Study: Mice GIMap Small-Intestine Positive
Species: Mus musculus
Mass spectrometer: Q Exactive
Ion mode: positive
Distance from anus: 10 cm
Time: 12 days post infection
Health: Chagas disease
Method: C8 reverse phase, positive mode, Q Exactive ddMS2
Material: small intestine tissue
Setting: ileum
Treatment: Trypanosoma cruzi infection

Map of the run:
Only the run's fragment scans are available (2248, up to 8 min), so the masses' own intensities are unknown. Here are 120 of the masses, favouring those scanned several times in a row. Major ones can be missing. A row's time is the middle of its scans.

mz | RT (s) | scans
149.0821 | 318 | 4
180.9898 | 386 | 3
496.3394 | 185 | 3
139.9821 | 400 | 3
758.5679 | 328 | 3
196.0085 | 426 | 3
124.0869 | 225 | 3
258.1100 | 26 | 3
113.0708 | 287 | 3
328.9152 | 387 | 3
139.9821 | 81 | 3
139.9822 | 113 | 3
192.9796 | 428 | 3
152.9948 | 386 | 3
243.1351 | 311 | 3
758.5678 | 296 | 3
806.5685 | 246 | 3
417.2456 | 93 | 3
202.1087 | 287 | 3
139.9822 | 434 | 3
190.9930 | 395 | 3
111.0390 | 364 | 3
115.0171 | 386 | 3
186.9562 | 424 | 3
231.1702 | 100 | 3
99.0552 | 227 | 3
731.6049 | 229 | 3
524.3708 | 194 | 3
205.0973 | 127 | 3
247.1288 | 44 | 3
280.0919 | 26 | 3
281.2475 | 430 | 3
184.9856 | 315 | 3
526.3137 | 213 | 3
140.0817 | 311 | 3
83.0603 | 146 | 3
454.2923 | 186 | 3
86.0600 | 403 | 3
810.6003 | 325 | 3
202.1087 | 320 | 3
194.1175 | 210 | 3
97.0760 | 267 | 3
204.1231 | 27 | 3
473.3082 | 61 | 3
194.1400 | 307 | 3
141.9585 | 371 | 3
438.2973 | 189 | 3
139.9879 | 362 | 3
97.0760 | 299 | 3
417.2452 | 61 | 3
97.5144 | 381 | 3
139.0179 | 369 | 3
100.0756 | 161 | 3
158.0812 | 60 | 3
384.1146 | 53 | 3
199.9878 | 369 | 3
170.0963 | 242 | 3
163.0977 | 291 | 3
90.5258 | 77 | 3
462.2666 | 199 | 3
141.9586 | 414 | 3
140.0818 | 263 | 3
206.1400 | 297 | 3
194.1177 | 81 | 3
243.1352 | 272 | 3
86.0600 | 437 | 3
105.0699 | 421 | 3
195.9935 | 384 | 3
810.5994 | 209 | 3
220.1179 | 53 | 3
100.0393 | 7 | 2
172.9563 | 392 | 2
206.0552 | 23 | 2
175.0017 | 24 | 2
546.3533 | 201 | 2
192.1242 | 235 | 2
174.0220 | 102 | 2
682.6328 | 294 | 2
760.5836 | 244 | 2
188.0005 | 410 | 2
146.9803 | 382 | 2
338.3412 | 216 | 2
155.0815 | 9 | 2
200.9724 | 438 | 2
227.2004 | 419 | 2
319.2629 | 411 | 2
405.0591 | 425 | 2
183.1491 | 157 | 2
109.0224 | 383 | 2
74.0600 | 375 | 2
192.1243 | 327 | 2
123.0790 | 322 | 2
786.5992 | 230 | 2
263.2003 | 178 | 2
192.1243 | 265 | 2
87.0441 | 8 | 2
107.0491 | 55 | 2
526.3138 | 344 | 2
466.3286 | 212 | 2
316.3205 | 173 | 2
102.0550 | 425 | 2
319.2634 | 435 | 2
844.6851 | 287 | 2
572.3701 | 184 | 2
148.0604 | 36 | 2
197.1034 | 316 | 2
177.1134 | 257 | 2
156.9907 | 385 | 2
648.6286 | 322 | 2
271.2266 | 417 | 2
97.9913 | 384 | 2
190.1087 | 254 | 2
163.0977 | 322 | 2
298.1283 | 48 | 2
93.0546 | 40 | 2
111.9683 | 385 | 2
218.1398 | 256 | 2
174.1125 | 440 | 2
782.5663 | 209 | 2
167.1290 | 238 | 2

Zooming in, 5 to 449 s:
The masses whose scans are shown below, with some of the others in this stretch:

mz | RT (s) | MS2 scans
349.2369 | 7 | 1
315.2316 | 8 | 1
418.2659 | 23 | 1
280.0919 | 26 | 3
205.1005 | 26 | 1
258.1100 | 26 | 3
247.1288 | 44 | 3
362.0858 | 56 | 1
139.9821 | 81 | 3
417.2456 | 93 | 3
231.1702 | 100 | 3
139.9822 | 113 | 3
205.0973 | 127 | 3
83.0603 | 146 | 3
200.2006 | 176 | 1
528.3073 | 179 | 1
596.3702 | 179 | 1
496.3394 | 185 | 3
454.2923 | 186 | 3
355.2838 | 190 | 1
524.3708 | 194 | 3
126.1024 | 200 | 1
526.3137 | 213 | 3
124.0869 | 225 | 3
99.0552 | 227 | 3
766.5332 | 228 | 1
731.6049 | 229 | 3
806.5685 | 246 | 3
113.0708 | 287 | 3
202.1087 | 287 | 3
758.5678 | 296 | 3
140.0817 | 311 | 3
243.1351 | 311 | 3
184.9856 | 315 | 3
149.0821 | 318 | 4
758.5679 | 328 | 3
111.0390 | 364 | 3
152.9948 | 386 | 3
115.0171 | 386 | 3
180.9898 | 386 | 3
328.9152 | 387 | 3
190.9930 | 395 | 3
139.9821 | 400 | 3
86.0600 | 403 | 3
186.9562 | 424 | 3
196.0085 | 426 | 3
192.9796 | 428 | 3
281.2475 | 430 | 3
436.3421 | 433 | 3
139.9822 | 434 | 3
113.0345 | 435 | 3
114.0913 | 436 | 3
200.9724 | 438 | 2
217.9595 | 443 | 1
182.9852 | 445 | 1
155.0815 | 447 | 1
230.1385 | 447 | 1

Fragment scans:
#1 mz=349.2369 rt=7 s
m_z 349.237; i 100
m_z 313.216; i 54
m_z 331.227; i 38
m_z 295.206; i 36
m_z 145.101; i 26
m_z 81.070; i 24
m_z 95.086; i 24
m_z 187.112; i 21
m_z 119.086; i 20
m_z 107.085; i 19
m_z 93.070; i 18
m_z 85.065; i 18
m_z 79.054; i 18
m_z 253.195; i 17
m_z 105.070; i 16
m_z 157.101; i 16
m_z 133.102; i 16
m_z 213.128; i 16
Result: Likely formula C21H32O4 ([M+H]+, ion C21H33O4+). Likely class: Steroids and steroid derivatives.
Peak formulas, by exact mass: 79.054 = C6H7+; 81.070 = C6H9+; 85.065 = C5H9O+; 93.070 = C7H9+; 95.086 = C7H11+; 105.070 = C8H9+; 107.085 = C8H11+; 119.086 = C9H11+; 133.102 = C10H13+; 145.101 = C11H13+; 157.101 = C12H13+; 187.112 = C13H15O+; 253.195 = C19H25+; 295.206 = C21H27O+ (loss of 3 H2O); 313.216 = C21H29O2+ (loss of 2 H2O); 331.227 = C21H31O3+ (loss of H2O); 349.237 = precursor
Chance of each structure for C21H32O4 [M+H]+: Alfadolone, CC12CC(=O)C3C(CCC4CC(O)CCC43C)C1CCC2C(=O)CO: 46%; CC(=O)C1(O)CCC2C3CCC4CC(O)CCC4(C)C3C(=O)CC21C: 14%; CC(=O)C1CCC2C3CCC4CC(O)C(O)CC4(C)C3C(=O)CC12C: 12%; CC(=O)C1CCC2C3C(=O)CC4CC(O)CCC4(C)C3C(O)CC12C: 3%; something else: 25%

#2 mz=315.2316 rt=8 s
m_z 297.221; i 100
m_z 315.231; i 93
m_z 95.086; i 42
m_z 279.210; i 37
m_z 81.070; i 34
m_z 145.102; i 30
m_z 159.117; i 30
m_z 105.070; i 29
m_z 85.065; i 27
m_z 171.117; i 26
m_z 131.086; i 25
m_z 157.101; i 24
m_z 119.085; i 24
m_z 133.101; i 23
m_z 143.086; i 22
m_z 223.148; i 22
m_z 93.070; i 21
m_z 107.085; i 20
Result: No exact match. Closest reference: Alfaxalone, CC(=O)C1CCC2C3CCC4CC(O)CCC4(C)C3C(=O)CC12C ([M+H]+ 333.2424), shifted by -18.0106 (-H2O). That gives C21H31O2+. Most simply water lost: an anhydro form, or an in-source dehydration ion of the same compound, position undetermined. The link is tentative.
Peak formulas, by exact mass: 81.070 = C6H9+; 85.065 = C5H9O+; 93.070 = C7H9+; 95.086 = C7H11+; 105.070 = C8H9+; 107.085 = C8H11+; 119.085 = C9H11+; 131.086 = C10H11+; 133.101 = C10H13+; 143.086 = C11H11+; 145.102 = C11H13+; 157.101 = C12H13+; 159.117 = C12H15+; 171.117 = C13H15+; 279.210 = C21H27+ (loss of 2 H2O); 297.221 = C21H29O+ (loss of H2O); 315.231 = precursor

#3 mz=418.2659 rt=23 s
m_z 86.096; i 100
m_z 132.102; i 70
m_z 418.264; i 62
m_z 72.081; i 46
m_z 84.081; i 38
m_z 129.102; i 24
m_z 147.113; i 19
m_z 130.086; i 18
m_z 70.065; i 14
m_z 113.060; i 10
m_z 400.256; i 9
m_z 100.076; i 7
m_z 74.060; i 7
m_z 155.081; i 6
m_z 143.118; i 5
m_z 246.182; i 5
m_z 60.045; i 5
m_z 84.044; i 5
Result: Likely formula C18H35N5O6 ([M+H]+, ion C18H36N5O6+). Likely class: Polypeptides.
Peak formulas, by exact mass: 60.045 = C2H6NO+; 70.065 = C4H8N+; 72.081 = C4H10N+; 74.060 = C3H8NO+; 84.044 = C4H6NO+; 84.081 = C5H10N+; 86.096 = C5H12N+; 100.076 = C5H10NO+; 113.060 = C6H9O2+; 129.102 = C6H13N2O+; 130.086 = C6H12NO2+; 132.102 = C6H14NO2+; 143.118 = C7H15N2O+; 147.113 = C6H15N2O2+; 155.081 = C7H11N2O2+; 246.182 = C11H24N3O3+; 400.256 = C18H34N5O5+ (loss of H2O); 418.264 = precursor

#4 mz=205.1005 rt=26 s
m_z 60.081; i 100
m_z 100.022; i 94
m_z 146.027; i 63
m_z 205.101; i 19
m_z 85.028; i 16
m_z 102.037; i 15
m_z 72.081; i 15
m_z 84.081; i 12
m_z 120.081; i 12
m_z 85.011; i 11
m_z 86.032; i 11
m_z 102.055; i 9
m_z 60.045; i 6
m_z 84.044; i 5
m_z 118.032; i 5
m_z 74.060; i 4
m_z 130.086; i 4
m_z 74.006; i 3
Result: Tentative composition C8H17N2O2S+.
Peak formulas, by exact mass: 60.045 = C2H6NO+; 60.081 = C3H10N+; 72.081 = C4H10N+; 84.044 = C4H6NO+; 84.081 = C5H10N+; 85.011 = C4H5S+; 85.028 = C4H5O2+; 100.022 = C4H6NS+; 102.037 = C4H8NS+; 102.055 = C4H8NO2+; 118.032 = C4H8NOS+ (loss of C4H9NO); 120.081 = C8H10N+; 146.027 = C5H8NO2S+ (loss of C3H9N); 205.101 = precursor
Chance of each structure for C8H17N2O2S [M]+: C[N+](C)(C)CC1NC(C(=O)O)CS1 (in silico): 17%; something else: 83%

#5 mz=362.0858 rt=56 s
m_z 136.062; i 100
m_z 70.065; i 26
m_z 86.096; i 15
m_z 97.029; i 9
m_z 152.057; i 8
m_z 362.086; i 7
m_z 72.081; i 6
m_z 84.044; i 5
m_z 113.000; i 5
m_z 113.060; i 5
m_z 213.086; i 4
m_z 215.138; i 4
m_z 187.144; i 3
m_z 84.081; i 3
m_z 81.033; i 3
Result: Likely formula C11H16N5O7P ([M+H]+, ion C11H17N5O7P+).
Peak formulas, by exact mass: 70.065 = C4H8N+; 72.081 = C4H10N+; 84.044 = C4H6NO+; 86.096 = C5H12N+; 97.029 = C5H5O2+; 113.000 = CH6O4P+; 113.060 = C6H9O2+; 136.062 = C5H6N5+; 152.057 = C5H6N5O+; 362.086 = precursor
Chance of each structure for C11H16N5O7P [M+H]+: COP(=O)(O)OCC1OC(n2cnc3c(N)ncnc32)C(O)C1O: 47%; COP(=O)(O)OC1C(CO)OC(n2cnc3c(N)ncnc32)C1O: 3%; something else: 50%

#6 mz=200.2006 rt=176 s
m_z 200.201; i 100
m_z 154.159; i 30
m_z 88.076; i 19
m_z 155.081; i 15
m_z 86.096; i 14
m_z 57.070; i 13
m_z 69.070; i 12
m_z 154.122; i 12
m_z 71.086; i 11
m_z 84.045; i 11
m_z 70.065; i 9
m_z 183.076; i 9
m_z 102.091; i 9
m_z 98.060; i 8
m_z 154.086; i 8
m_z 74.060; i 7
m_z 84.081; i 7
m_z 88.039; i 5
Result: Likely formula C12H25NO ([M+H]+, ion C12H26NO+).
Peak formulas, by exact mass: 57.070 = C4H9+; 69.070 = C5H9+; 70.065 = C4H8N+; 71.086 = C5H11+; 74.060 = C3H8NO+; 84.081 = C5H10N+; 86.096 = C5H12N+; 88.076 = C4H10NO+; 102.091 = C5H12NO+ (loss of C7H14); 154.159 = C10H20N+ (loss of C2H6O); 200.201 = precursor
Chance of each structure for C12H25NO [M+H]+: Dodecanamide, CCCCCCCCCCCC(N)=O: 44%; something else: 56%

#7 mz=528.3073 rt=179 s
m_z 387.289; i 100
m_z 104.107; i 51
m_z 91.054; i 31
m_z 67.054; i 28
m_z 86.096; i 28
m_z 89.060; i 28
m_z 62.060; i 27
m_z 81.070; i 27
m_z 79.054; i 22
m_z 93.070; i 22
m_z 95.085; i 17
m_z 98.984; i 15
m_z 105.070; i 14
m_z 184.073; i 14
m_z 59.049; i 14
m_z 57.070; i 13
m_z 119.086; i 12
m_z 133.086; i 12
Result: The ion is C27H47NO7P+. Likely class: Glycerophospholipids.
Peak formulas, by exact mass: 57.070 = C4H9+; 59.049 = C3H7O+; 62.060 = C2H8NO+; 67.054 = C5H7+; 79.054 = C6H7+; 81.070 = C6H9+; 86.096 = C5H12N+; 91.054 = C7H7+; 93.070 = C7H9+; 95.085 = C7H11+; 98.984 = H4O4P+; 104.107 = C5H14NO+; 105.070 = C8H9+; 119.086 = C9H11+; 184.073 = C5H15NO4P+; 387.289 = C25H39O3+

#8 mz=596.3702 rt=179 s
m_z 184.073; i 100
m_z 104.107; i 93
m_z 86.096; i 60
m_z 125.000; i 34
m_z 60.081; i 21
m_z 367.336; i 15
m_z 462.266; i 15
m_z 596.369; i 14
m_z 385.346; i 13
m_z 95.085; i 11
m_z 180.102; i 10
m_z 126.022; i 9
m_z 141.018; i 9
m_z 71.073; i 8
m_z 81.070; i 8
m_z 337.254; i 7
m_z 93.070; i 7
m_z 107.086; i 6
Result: lysophosphatidylcholine; LPC 24:6; C32H54NO7P; [M+H]+.
Peak formulas, by exact mass: 60.081 = C3H10N+; 81.070 = C6H9+; 86.096 = C5H12N+; 93.070 = C7H9+; 95.085 = C7H11+; 104.107 = C5H14NO+; 107.086 = C8H11+; 125.000 = C2H6O4P+; 141.018 = C6H5O4+; 180.102 = C10H14NO2+; 184.073 = C5H15NO4P+; 337.254 = C24H33O+; 367.336 = C27H43+; 385.346 = C27H45O+; 596.369 = precursor

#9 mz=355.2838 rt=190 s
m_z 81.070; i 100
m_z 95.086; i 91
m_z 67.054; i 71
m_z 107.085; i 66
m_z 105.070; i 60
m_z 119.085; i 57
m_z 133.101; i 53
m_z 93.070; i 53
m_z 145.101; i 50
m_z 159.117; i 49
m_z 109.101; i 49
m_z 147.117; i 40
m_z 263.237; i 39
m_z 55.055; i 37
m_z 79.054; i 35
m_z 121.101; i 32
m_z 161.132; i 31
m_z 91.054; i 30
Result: The ion is C21H39O4+.
Peak formulas, by exact mass: 55.055 = C4H7+; 67.054 = C5H7+; 79.054 = C6H7+; 81.070 = C6H9+; 91.054 = C7H7+; 93.070 = C7H9+; 95.086 = C7H11+; 105.070 = C8H9+; 107.085 = C8H11+; 109.101 = C8H13+; 119.085 = C9H11+; 121.101 = C9H13+; 133.101 = C10H13+; 145.101 = C11H13+; 147.117 = C11H15+; 159.117 = C12H15+; 161.132 = C12H17+; 263.237 = C18H31O+ (loss of C3H8O3)

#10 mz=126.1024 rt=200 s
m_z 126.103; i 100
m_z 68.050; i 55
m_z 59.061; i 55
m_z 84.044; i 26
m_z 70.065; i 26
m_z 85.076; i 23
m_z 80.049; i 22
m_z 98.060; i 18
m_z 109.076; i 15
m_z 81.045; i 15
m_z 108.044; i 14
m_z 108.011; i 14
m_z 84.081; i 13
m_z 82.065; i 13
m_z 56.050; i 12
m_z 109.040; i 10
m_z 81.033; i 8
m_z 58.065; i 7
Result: The ion is C6H12N3+.
Peak formulas, by exact mass: 56.050 = C3H6N+ (loss of C3H6N2); 58.065 = C3H8N+ (loss of C3H4N2); 59.061 = C2H7N2+ (loss of C4H5N); 68.050 = C4H6N+ (loss of C2H6N2); 70.065 = C4H8N+ (loss of C2H4N2); 80.049 = C5H6N+ (loss of CH6N2); 81.045 = C4H5N2+ (loss of C2H7N); 82.065 = C5H8N+ (loss of CH4N2); 84.081 = C5H10N+ (loss of CH2N2); 85.076 = C4H9N2+ (loss of C2H3N); 109.076 = C6H9N2+ (loss of NH3); 126.103 = precursor

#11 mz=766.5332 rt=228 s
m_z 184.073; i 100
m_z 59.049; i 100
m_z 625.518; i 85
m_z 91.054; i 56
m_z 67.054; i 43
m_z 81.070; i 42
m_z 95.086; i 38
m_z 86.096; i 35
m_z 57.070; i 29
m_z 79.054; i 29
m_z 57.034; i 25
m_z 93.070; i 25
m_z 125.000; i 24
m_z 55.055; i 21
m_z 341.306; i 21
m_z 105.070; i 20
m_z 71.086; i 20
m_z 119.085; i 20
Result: The ion is C43H77NO8P+. Likely class: Glycerophospholipids.
Peak formulas, by exact mass: 55.055 = C4H7+; 57.034 = C3H5O+; 57.070 = C4H9+; 59.049 = C3H7O+; 67.054 = C5H7+; 71.086 = C5H11+; 79.054 = C6H7+; 81.070 = C6H9+; 86.096 = C5H12N+; 91.054 = C7H7+; 93.070 = C7H9+; 95.086 = C7H11+; 105.070 = C8H9+; 119.085 = C9H11+; 125.000 = C2H6O4P+; 184.073 = C5H15NO4P+; 341.306 = C24H39N+•

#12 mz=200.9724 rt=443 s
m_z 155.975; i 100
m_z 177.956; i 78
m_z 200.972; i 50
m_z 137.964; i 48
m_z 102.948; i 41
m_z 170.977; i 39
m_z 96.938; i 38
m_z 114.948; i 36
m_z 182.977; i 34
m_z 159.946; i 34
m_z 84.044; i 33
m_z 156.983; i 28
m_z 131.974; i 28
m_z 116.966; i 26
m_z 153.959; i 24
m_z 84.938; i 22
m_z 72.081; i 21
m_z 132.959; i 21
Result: Reads as inorganic or metal-containing ion.

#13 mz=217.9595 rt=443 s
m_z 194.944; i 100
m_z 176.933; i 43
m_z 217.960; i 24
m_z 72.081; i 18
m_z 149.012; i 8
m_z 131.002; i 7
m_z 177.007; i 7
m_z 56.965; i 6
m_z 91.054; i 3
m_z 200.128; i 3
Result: Likely salt cluster ion: C4H7NO3NaK2+.

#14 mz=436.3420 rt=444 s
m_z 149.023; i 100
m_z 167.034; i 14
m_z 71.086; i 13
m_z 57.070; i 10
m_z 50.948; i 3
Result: Likely formula C26H42O4 ([M+NH4]+, ion C26H46NO4+). Likely class: Benzene and substituted derivatives.
Peak formulas, by exact mass: 57.070 = C4H9+; 71.086 = C5H11+; 149.023 = C8H5O3+; 167.034 = C8H7O4+
Chance of each structure for C26H42O4 [M+NH4]+: Dinonyl phthalate, CCCCCCCCCOC(=O)c1ccccc1C(=O)OCCCCCCCCC: 11%; Octyl decyl phthalate, CCCCCCCCCCOC(=O)c1ccccc1C(=O)OCCCCCCCC: 5%; 1-O-heptyl 2-O-undecyl benzene-1,2-dicarboxylate, CCCCCCCCCCCOC(=O)c1ccccc1C(=O)OCCCCCCC: 4%; bis(2-ethylheptyl) benzene-1,2-dicarboxylate, CCCCCC(CC)COC(=O)c1ccccc1C(=O)OCC(CC)CCCCC: 3%; something else: 77%

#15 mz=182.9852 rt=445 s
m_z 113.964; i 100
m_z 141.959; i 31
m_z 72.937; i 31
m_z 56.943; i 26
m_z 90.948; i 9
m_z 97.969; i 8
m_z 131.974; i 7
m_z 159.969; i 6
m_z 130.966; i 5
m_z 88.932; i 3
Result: Reads as inorganic or metal-containing ion.

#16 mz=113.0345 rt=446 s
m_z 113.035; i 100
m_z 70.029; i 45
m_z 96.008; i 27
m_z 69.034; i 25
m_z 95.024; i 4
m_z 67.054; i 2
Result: [M+H]+ of C4H4N2O2; a weak lead is Uracil, O=c1cc[nH]c(=O)[nH]1 or something close to it. Likely class: Diazines.
Peak formulas, by exact mass: 70.029 = C3H4NO+ (loss of HNCO); 95.024 = C4H3N2O+ (loss of H2O); 96.008 = C4H2NO2+ (loss of NH3); 113.035 = precursor
Chance of each structure for C4H4N2O2 [M+H]+: Uracil, O=c1cc[nH]c(=O)[nH]1: 41%; something else: 59%

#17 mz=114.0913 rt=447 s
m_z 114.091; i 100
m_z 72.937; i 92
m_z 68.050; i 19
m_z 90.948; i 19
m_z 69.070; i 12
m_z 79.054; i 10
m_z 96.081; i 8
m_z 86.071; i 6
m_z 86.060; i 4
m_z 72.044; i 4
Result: Tentative composition C6H12NO+. Possibly formed in the source.

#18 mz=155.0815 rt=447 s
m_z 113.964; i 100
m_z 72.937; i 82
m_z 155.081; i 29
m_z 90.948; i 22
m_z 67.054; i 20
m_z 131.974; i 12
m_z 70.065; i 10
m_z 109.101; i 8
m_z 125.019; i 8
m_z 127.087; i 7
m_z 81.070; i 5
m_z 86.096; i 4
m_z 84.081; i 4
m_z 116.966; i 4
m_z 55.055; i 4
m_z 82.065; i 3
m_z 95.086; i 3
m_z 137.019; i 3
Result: The ion is C7H11N2O2+. Some main peaks are unassigned, so the spectrum may be mixed.

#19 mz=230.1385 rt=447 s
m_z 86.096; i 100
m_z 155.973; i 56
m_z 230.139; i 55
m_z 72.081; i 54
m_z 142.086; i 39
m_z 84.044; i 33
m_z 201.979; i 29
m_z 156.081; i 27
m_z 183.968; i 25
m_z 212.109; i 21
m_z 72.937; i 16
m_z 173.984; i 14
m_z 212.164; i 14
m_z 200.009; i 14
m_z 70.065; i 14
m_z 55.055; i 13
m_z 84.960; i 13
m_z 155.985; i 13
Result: Likely formula C11H19NO4 ([M+H]+, ion C11H20NO4+).
Peak formulas, by exact mass: 55.055 = C4H7+; 70.065 = C4H8N+; 72.081 = C4H10N+; 84.044 = C4H6NO+; 86.096 = C5H12N+; 142.086 = C7H12NO2+ (loss of C4H8O2); 230.139 = precursor

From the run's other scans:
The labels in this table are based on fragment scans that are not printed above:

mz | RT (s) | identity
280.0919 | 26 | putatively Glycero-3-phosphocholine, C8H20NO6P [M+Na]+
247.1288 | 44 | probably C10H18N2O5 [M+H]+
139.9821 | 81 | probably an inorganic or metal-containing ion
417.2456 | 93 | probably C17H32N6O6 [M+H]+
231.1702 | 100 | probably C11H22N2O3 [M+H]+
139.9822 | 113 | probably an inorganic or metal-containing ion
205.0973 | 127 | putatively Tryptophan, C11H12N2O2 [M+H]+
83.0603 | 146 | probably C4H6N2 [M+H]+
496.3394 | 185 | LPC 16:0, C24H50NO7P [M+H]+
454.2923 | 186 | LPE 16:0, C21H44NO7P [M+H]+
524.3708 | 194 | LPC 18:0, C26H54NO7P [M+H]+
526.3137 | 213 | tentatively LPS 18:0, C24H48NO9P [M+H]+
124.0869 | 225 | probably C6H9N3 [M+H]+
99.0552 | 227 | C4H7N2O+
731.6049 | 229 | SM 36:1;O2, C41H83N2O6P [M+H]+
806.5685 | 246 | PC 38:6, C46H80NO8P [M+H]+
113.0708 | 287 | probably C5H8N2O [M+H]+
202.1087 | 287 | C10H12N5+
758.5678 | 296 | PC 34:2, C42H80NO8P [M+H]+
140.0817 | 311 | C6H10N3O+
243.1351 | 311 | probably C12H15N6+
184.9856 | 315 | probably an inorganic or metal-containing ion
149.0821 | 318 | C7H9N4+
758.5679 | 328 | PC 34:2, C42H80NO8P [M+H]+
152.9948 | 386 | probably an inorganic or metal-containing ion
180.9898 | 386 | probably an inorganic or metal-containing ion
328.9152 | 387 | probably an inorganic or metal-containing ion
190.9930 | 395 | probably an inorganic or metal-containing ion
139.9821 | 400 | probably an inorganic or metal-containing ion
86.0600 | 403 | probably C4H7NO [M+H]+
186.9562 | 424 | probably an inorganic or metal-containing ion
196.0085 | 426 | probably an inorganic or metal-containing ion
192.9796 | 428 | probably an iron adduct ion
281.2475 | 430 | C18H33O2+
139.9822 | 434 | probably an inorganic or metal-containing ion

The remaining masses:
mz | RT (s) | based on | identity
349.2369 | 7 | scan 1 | probably C21H32O4 [M+H]+
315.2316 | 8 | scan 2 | C21H31O2+
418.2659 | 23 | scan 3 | probably C18H35N5O6 [M+H]+
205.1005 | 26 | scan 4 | tentatively C8H17N2O2S+
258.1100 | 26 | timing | probably [M+H]+ of the molecule that gives 280.0919 (putatively Glycero-3-phosphocholine)
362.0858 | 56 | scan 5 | probably C11H16N5O7P [M+H]+
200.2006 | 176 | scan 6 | probably C12H25NO [M+H]+
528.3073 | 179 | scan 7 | C27H47NO7P+
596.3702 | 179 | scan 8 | LPC 24:6, C32H54NO7P [M+H]+
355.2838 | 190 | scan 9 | C21H39O4+
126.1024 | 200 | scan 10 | C6H12N3+
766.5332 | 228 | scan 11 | C43H77NO8P+
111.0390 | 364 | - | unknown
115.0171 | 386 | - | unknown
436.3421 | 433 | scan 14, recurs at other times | probably C26H42O4 [M+NH4]+ (perhaps background, or a peak's tail)
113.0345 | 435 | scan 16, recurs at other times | tentatively Uracil or an isomer, C4H4N2O2 [M+H]+ (perhaps background, or a peak's tail)
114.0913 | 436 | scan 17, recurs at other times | tentatively C6H12NO+ (perhaps background, or a peak's tail)
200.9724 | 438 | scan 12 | probably an inorganic or metal-containing ion
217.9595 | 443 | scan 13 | probably a salt cluster ion
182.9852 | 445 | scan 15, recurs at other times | probably an inorganic or metal-containing ion (perhaps background, or a peak's tail)
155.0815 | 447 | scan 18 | probably C7H11N2O2+ (the spectrum may be mixed)
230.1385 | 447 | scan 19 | probably C11H19NO4 [M+H]+

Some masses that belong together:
- At 26 s, 2 masses probably come from one molecule, putatively Glycero-3-phosphocholine (C8H20NO6P): 280.0919 [M+Na]+ and 258.1100 [M+H]+.